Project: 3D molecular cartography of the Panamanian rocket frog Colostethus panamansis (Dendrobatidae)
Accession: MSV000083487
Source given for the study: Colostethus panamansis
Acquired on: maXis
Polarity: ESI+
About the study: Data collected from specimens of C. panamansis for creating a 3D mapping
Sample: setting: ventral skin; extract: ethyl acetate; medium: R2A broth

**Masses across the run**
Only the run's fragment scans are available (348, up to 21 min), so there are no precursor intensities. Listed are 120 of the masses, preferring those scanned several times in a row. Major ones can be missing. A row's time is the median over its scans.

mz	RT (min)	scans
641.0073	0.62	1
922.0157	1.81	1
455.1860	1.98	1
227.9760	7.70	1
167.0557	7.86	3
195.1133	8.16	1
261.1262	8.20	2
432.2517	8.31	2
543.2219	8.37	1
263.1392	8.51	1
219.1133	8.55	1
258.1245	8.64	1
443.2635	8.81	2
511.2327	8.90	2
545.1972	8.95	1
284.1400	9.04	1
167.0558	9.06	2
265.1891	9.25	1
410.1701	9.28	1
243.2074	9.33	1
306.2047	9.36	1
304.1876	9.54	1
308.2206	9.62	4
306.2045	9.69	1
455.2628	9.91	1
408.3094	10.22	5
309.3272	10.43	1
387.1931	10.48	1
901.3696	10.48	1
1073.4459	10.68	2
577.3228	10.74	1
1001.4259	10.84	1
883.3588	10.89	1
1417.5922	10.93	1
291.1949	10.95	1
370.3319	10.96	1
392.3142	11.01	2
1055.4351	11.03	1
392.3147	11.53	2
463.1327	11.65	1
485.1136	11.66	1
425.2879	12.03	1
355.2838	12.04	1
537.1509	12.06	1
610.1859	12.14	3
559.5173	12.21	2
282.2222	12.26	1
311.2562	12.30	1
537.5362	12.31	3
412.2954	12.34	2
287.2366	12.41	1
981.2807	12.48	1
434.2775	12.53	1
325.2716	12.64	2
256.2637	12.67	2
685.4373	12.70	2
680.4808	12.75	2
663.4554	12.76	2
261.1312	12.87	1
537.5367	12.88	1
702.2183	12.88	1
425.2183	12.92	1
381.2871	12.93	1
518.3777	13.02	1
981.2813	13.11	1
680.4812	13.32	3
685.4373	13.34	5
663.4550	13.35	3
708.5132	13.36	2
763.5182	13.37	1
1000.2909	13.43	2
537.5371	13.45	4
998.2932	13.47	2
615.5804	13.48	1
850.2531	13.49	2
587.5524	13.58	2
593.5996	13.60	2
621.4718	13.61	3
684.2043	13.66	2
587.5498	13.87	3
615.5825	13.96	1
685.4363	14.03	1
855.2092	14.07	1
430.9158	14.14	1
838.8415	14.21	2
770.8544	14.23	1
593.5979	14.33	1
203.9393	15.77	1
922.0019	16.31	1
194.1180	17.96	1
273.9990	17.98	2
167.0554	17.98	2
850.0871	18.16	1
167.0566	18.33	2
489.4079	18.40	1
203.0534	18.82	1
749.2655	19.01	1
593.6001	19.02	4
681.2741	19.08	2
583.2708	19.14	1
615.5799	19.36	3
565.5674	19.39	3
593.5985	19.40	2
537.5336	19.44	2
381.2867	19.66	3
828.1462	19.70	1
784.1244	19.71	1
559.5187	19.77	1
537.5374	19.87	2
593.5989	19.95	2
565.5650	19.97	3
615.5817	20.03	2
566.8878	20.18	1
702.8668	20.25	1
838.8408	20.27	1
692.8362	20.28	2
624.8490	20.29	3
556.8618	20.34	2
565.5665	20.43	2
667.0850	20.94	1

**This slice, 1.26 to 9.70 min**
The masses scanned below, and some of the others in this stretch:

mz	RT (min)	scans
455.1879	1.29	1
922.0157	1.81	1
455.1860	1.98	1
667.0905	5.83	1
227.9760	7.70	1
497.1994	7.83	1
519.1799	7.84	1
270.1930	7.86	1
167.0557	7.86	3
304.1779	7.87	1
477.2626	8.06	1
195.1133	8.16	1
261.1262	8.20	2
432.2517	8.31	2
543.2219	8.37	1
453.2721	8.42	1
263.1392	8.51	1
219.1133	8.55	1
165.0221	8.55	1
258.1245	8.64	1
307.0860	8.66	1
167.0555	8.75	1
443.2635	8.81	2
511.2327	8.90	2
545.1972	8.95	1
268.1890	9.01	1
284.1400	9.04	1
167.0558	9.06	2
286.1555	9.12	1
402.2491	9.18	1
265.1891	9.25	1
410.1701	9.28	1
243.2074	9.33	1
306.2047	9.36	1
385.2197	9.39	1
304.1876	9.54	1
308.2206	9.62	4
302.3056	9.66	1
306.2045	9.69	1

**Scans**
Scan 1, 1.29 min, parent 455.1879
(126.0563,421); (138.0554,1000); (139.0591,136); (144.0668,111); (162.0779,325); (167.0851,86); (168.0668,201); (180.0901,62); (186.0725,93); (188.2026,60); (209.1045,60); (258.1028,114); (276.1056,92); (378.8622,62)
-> Level 3: C17H30N2O12 | [M+H]+ | (G)(NAM)-None or isomer | CC(=O)NC1C(O)OC(CO)C(OC2OC(CO)C(O)C(O)C2N)C1OC(C)C(=O)O.
Fragment ions:
- 126.0563 C6H8NO2+
- 138.0554 C7H8NO2+
- 144.0668 C6H10NO3+
- 162.0779 C6H12NO4+
- 168.0668 C8H10NO3+
- 276.1056 C11H18NO7+

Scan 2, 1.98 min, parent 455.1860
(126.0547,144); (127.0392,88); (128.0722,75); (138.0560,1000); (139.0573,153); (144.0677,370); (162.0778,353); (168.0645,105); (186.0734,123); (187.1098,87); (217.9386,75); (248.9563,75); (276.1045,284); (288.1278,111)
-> [M+H]+ of C17H30N2O12; a weak lead is (G)(NAM)-None, CC(=O)NC1C(O)OC(CO)C(OC2OC(CO)C(O)C(O)C2N)C1OC(C)C(=O)O or something close to it. Confidence 0.51.
Fragment ions:
- 126.0547 C6H8NO2+
- 127.0392 C6H7O3+
- 128.0722 C6H10NO2+
- 138.0560 C7H8NO2+
- 162.0778 C6H12NO4+
- 168.0645 C8H10NO3+
- 288.1278 C9H22NO9+

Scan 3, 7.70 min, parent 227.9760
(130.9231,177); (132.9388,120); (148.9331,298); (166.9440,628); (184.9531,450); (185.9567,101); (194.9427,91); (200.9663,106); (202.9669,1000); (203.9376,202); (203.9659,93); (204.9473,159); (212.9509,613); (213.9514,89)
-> Likely inorganic or metal-containing ion. Confidence 0.80.

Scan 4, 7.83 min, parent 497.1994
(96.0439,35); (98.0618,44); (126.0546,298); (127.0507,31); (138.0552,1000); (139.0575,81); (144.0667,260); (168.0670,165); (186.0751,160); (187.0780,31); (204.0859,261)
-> Likely (NAG)(NAM)-None, CC(=O)NC1C(OC2C(CO)OC(O)C(NC(C)=O)C2OC(C)C(=O)O)OC(CO)C(O)C1O or a close isomer (C19H32N2O13, [M+H]+). Confidence 0.75. Class: Organooxygen compounds.
Fragment ions:
- 98.0618 C5H8NO+
- 126.0546 C6H8NO2+
- 138.0552 C7H8NO2+
- 144.0667 C6H10NO3+
- 168.0670 C8H10NO3+
- 186.0751 C8H12NO4+
- 204.0859 C8H14NO5+
Candidates for C19H32N2O13 [M+H]+, with the chance of each:
- (NAG)(NAM)-None, CC(=O)NC1C(OC2C(CO)OC(O)C(NC(C)=O)C2OC(C)C(=O)O)OC(CO)C(O)C1O (0.12)
- beta-MurNAc-(1->4)-GlcpNAc, CC(=O)NC1C(O)OC(CO)C(OC2OC(CO)C(O)C(OC(C)C(=O)O)C2NC(C)=O)C1O (0.12)
- none of these (0.76)

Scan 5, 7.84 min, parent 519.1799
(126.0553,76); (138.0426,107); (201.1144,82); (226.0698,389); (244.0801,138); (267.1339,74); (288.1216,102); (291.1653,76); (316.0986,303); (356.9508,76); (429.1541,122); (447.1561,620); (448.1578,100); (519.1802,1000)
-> Comes out with scan 4, and together they fit one molecule, C19H32N2O13, as [M+H]+ there and [M+Na]+ here. The ion is then C19H32N2NaO13+.
Fragment ions:
- 126.0553 C6H8NO2+
- 291.1653 C14H24N2NaO3+
- 316.0986 C11H19NNaO8+
- 519.1802 C19H32N2NaO13+ precursor
Candidates for C19H32N2O13 [M+Na]+, with the chance of each:
- beta-MurNAc-(1->4)-GlcpNAc, CC(=O)NC1C(O)OC(CO)C(OC2OC(CO)C(O)C(OC(C)C(=O)O)C2NC(C)=O)C1O (0.20)
- (NAG)(NAM)-None, CC(=O)NC1C(OC2C(CO)OC(O)C(NC(C)=O)C2OC(C)C(=O)O)OC(CO)C(O)C1O (0.17)
- CC(=O)NC1C(OC(=O)C(C)OC2C(O)C(CO)OC(O)C2NC(C)=O)OC(CO)C(O)C1O (0.07)
- CC(=O)NC(C=O)C(OC(=O)C(C)OC1C(O)C(CO)OC(O)C1NC(C)=O)C(O)C(O)CO (0.05)
- none of these (0.51)

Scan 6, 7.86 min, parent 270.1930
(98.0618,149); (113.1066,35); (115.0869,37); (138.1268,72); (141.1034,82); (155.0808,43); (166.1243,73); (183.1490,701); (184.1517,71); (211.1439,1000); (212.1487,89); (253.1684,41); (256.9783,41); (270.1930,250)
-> [M+H]+ of C12H23N5O2; a weak lead is cyclo(L-Leu-Arg), CC(C)CC1NC(=O)C(CCCNC(=N)N)NC1=O or something close to it. Confidence 0.52.
Fragment ions:
- 98.0618 C5H8NO+
- 138.1268 C9H16N+
- 141.1034 C7H13N2O+
- 155.0808 C7H11N2O2+
- 166.1243 C10H16NO+
- 183.1490 C10H19N2O+ loss of C2H5N3O
- 211.1439 C11H19N2O2+ loss of CH5N3
- 253.1684 C12H21N4O2+ loss of NH3
- 270.1930 C12H24N5O2+ precursor
Candidates for C12H23N5O2 [M+H]+, with the chance of each:
- cyclo(L-Leu-Arg), CC(C)CC1NC(=O)C(CCCNC(=N)N)NC1=O (0.44)
- CCC(C)C1NC(=O)C(CCCNC(=N)N)NC1=O (in silico) (0.07)
- none of these (0.49)

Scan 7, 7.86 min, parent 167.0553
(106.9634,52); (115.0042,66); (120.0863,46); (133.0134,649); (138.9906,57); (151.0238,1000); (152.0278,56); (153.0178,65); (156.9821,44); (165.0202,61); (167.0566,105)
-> Ion formula probably C5H11O6+. Confidence 0.86.
Fragment ions:
- 115.0042 C4H3O4+
- 133.0134 C4H5O5+
- 151.0238 C4H7O6+ loss of CH4
- 167.0566 C5H11O6+ precursor
Candidates for C5H10O6 [M+H]+, with the chance of each:
- Xylonic acid, O=C(O)C(O)C(O)C(O)CO (0.19)
- Xylan,Birch, OC1OC(O)C(O)C(O)C1O (0.05)
- none of these (0.76)

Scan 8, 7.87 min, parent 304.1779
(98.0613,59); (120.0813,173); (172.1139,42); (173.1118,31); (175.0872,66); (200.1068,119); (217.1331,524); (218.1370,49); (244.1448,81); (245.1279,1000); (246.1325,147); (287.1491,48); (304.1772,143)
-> Likely N=C(N)NCCCC1NC(=O)C(Cc2ccccc2)NC1=O or a close isomer (C15H21N5O2, [M+H]+). Confidence 0.73.
Fragment ions:
- 98.0613 C5H8NO+
- 120.0813 C8H10N+
- 172.1139 C12H14N+
- 175.0872 C10H11N2O+
- 200.1068 C13H14NO+
- 217.1331 C13H17N2O+ loss of C2H5N3O
- 244.1448 C14H18N3O+ loss of CH4N2O
- 245.1279 C14H17N2O2+ loss of CH5N3
- 287.1491 C15H19N4O2+ loss of NH3
- 304.1772 C15H22N5O2+ precursor

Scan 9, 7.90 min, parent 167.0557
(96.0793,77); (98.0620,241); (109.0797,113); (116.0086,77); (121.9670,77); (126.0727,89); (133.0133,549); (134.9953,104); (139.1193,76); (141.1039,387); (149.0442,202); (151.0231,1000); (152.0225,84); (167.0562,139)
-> Ion C5H11O6+, likely [M+H]+ of C5H10O6; structure open. This scan alone may not settle the call. Confidence 0.74.
Fragment ions:
- 133.0133 C4H5O5+
- 149.0442 C5H9O5+ loss of H2O
- 151.0231 C4H7O6+ loss of CH4
- 167.0562 C5H11O6+ precursor

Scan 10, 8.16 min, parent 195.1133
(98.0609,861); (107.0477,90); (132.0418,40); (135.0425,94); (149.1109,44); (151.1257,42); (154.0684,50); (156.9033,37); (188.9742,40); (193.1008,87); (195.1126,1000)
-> Ion formula C10H15N2O2+; adduct and structure open. Confidence 1.00.
Fragment ions:
- 98.0609 C5H8NO+ loss of C5H7NO
- 107.0477 C7H7O+ loss of C3H8N2O
- 135.0425 C8H7O2+ loss of C2H8N2
- 195.1126 C10H15N2O2+ precursor

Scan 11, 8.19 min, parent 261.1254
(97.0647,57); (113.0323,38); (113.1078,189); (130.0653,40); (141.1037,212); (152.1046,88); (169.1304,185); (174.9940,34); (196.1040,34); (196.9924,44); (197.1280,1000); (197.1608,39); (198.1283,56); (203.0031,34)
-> Ion formula probably C14H17N2O3+. This scan alone may not settle the call.

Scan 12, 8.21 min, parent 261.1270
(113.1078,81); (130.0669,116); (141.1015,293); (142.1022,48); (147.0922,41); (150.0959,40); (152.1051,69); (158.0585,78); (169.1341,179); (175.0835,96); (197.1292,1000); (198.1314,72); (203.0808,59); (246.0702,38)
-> Ion C11H21N2O3S+, likely [M+H]+ of C11H20N2O3S; structure open. This scan alone may not settle the call. Confidence 0.91.
Fragment ions:
- 113.1078 C6H13N2+
- 141.1015 C7H13N2O+
- 147.0922 C9H11N2+
- 150.0959 C6H16NOS+
- 169.1341 C9H17N2O+ loss of C2H4O2S
- 197.1292 C10H17N2O2+ loss of CH4OS

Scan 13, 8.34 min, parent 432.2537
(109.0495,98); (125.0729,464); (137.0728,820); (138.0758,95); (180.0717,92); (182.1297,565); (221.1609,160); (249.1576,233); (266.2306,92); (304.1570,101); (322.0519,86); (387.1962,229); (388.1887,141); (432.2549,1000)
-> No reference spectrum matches. Formula: undetermined. Mass differences fit C2H7N to 387.1962.

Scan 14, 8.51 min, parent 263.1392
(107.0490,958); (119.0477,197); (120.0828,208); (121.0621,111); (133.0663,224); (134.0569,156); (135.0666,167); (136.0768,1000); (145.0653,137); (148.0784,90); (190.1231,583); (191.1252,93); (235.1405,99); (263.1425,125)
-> Ion C14H19N2O3+, likely [M+H]+ of C14H18N2O3; structure open. Confidence 0.84.
Fragment ions:
- 107.0490 C7H7O+
- 119.0477 C8H7O+
- 121.0621 C3H9N2O3+
- 133.0663 C9H9O+
- 136.0768 C8H10NO+
- 145.0653 C10H9O+
- 190.1231 C12H16NO+ loss of C2H3NO2

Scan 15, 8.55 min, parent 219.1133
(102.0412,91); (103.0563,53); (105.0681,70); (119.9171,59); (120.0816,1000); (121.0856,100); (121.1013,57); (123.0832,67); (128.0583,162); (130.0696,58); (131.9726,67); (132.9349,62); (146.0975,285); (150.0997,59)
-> Ion C12H15N2O2+, likely [M+H]+ of C12H14N2O2; structure open. Confidence 0.94.
Fragment ions:
- 105.0681 C8H9+
- 120.0816 C8H10N+ loss of C4H5NO2
- 121.1013 C9H13+ loss of C3H2N2O2
- 146.0975 C10H12N+ loss of C2H3NO2
Candidates for C12H14N2O2 [M+H]+, with the chance of each:
- Cyclo(L-Phe-Ala), CC1NC(=O)C(Cc2ccccc2)NC1=O (0.45)
- none of these (0.55)

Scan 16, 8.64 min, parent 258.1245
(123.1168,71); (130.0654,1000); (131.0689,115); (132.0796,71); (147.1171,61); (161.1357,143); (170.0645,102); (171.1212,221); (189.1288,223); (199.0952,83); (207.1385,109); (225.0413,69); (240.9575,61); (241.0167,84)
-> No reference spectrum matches. Tentative formulas, best first: C13H21ClNO2+ 0.23.

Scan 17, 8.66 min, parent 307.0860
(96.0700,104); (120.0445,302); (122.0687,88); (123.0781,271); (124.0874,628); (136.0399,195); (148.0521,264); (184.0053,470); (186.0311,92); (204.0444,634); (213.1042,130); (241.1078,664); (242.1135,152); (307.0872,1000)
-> Tentatively Cc1cc(C)nc(NS(=O)(=O)c2ccc(NC=O)cc2)n1 (C13H14N4O3S, [M+H]+). Confidence 0.69. Class: Benzene and substituted derivatives.
Fragment ions:
- 120.0445 C7H6NO+
- 124.0874 C6H10N3+
- 136.0399 C7H6NO2+
- 184.0053 C7H6NO3S+
- 204.0444 C6H10N3O3S+
- 213.1042 C13H13N2O+ loss of H2N2O2S
- 241.1078 C13H13N4O+ loss of H2O2S
- 307.0872 C13H15N4O3S+ precursor
Candidates for C13H14N4O3S [M+H]+, with the chance of each:
- Cc1cc(C)nc(NS(=O)(=O)c2ccc(NC=O)cc2)n1 (0.69)
- none of these (0.31)

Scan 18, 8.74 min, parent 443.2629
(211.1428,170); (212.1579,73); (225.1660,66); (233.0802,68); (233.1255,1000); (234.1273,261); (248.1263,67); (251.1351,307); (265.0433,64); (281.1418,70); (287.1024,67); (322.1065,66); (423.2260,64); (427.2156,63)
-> Ion formula probably C22H36N4NaO4+. This scan alone may not settle the call. Confidence 0.81.
Fragment ions:
- 251.1351 C11H20N2NaO3+
- 287.1024 C13H16N2NaO4+

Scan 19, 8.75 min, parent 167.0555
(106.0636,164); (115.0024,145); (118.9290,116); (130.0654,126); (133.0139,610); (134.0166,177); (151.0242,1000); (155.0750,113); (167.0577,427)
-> Ion formula probably C5H11O6+. Confidence 0.86.
Fragment ions:
- 115.0024 C4H3O4+
- 133.0139 C4H5O5+
- 151.0242 C4H7O6+ loss of CH4
Candidates for C5H10O6 [M+H]+, with the chance of each:
- Xylonic acid, O=C(O)C(O)C(O)C(O)CO (0.21)
- Xylan,Birch, OC1OC(O)C(O)C(O)C1O (0.05)
- none of these (0.74)

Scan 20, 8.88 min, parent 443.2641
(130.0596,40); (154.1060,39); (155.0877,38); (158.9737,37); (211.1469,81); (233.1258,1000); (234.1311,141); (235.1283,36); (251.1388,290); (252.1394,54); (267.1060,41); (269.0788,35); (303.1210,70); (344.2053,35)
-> Ion formula C22H36N4NaO4+; adduct and structure open. This scan alone may not settle the call. Confidence 0.92.

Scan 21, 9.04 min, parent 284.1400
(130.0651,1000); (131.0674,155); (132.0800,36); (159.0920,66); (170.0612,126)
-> Putatively cyclo(L-Trp-L-Pro) (C16H17N3O2, [M+H]+): c12ccccc1[nH]cc2CC1NC(=O)C2CCCN2C1=O Isomers are not excluded.
Fragment ions:
- 130.0651 C9H8N+ indolylmethyl (quinolinium)
- 132.0800 C9H10N+ from *Cc1c[nH]c2ccccc12
- 159.0920 C10H11N2+ tryptophan immonium
- 170.0612 C11H8NO+

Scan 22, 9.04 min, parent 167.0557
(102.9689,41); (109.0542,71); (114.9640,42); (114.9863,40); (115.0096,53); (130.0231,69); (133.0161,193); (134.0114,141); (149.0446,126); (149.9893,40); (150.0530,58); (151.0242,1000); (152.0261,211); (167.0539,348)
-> Ion C5H11O6+, likely [M+H]+ of C5H10O6; structure open. This scan alone may not settle the call. Confidence 0.73.
Fragment ions:
- 149.0446 C5H9O5+ loss of H2O
- 151.0242 C4H7O6+ loss of CH4
- 167.0539 C5H11O6+ precursor

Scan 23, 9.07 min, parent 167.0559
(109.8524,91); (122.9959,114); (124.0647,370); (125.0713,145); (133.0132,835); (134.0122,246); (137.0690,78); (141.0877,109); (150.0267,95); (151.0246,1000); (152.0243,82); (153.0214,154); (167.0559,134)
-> Ion C5H11O6+, likely [M+H]+ of C5H10O6; structure open. This scan alone may not settle the call. Confidence 0.73.
Fragment ions:
- 133.0132 C4H5O5+
- 151.0246 C4H7O6+ loss of CH4
- 167.0559 C5H11O6+ precursor

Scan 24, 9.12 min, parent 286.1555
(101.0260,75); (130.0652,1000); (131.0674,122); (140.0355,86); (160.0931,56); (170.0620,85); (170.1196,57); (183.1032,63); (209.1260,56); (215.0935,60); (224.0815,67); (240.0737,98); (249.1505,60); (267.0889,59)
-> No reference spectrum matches. Tentative formulas, best first: C16H20N3O2+ 0.59. If right, neutral C16H19N3O2, [M+H]+. If C16H20N3O2+: assigned ions: 224.0815 C13H10N3O+, 209.1260 C11H17N2O2+, 170.1196 C9H16NO2+, 170.0620 C11H8NO+, 130.0652 C9H8N+.

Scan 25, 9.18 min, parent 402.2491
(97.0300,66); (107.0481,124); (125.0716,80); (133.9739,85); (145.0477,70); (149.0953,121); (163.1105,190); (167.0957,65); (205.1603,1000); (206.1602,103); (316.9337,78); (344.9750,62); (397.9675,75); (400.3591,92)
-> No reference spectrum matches. Formula: undetermined. Low-mass fragments fit 97.0300 C5H5O2+.

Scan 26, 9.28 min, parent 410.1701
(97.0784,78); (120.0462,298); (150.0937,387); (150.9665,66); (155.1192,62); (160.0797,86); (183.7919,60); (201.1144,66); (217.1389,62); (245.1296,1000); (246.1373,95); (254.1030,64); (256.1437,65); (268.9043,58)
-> Ion formula probably C22H24N3O5+. Confidence 0.58.
Fragment ions:
- 120.0462 C7H6NO+
- 155.1192 C8H15N2O+
- 254.1030 C12H16NO5+
- 256.1437 C15H18N3O+
Candidates for C22H23N3O5 [M+H]+, with the chance of each:
- COc1ccccc1N1CCN(C2CC(=O)N(c3ccc(C(=O)O)cc3)C2=O)CC1 (0.25)
- CN(CC(O)CN1C(=O)c2ccccc2C1=O)c1ccc(N2CCOCC2=O)cc1 (in silico) (0.04)
- none of these (0.71)

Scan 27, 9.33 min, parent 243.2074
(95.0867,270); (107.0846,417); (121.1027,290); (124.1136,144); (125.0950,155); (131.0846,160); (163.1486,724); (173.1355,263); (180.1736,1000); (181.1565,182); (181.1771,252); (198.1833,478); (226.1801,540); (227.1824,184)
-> Ion formula probably C13H27N2O2+. Confidence 0.61.
Fragment ions:
- 95.0867 C7H11+
- 107.0846 C8H11+
- 121.1027 C9H13+
- 124.1136 C8H14N+
- 125.0950 C8H13O+
- 131.0846 C10H11+
- 163.1486 C12H19+
- 180.1736 C12H22N+ loss of CH5NO2
- 198.1833 C12H24NO+ loss of CH3NO
- 226.1801 C13H24NO2+ loss of NH3

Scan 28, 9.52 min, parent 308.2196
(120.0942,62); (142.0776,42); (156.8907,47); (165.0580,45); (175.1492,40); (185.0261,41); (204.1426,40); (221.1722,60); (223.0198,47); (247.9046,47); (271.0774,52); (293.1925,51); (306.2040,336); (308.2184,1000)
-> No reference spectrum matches. Tentative formulas, best first: C18H30NO3+ 0.12.

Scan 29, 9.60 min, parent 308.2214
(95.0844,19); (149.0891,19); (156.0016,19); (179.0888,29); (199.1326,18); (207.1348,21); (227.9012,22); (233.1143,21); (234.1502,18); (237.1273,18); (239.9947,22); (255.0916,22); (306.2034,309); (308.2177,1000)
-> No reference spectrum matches. Tentative formulas, best first: C18H30NO3+ 0.33.

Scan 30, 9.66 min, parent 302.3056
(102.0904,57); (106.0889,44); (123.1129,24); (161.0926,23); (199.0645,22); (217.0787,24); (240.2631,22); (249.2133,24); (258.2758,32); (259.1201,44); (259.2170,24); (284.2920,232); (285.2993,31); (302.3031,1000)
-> Ion formula C18H40NO2+; adduct and structure open. Confidence 0.97.
Fragment ions:
- 102.0904 C5H12NO+
- 284.2920 C18H38NO+ loss of H2O
- 302.3031 C18H40NO2+ precursor

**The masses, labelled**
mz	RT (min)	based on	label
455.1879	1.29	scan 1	tentatively (G)(NAM)-None or an isomer, C17H30N2O12 [M+H]+
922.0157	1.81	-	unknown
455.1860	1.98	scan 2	tentatively (G)(NAM)-None or an isomer, C17H30N2O12 [M+H]+
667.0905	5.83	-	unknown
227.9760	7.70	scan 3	probably an inorganic or metal-containing ion
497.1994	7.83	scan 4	likely (NAG)(NAM)-None or an isomer, C19H32N2O13 [M+H]+
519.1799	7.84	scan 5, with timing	probably [M+Na]+ of the molecule that gives 497.1994 (likely (NAG)(NAM)-None or an isomer)
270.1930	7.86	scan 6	tentatively cyclo(L-Leu-Arg) or an isomer, C12H23N5O2 [M+H]+
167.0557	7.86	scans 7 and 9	probably C5H10O6 [M+H]+
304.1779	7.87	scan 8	likely N=C(N)NCCCC1NC(=O)C(Cc2ccccc2)NC1=O or an isomer, C15H21N5O2 [M+H]+
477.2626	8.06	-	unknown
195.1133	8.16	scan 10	C10H15N2O2+
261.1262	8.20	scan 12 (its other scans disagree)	probably C11H20N2O3S [M+H]+
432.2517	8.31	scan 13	unknown
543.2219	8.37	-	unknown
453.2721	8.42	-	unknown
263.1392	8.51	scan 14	probably C14H18N2O3 [M+H]+
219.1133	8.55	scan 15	probably C12H14N2O2 [M+H]+
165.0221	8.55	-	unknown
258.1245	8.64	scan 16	unknown
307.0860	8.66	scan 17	tentatively Cc1cc(C)nc(NS(=O)(=O)c2ccc(NC=O)cc2)n1, C13H14N4O3S [M+H]+
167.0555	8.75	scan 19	tentatively C5H11O6+
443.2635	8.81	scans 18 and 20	tentatively C22H36N4NaO4+
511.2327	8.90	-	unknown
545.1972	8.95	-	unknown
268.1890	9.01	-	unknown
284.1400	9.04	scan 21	putatively cyclo(L-Trp-L-Pro), C16H17N3O2 [M+H]+
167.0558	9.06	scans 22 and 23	probably C5H10O6 [M+H]+
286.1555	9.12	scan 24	unknown
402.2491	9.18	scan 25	unknown
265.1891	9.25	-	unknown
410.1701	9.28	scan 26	tentatively C22H24N3O5+
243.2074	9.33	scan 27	tentatively C13H27N2O2+
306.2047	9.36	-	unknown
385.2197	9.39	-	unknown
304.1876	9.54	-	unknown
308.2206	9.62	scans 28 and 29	unknown
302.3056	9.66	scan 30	C18H40NO2+
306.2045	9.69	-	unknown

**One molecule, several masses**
- At 7.83 min, 2 masses probably come from one molecule, likely (NAG)(NAM)-None or an isomer (C19H32N2O13): 497.1994 [M+H]+ and 519.1799 [M+Na]+.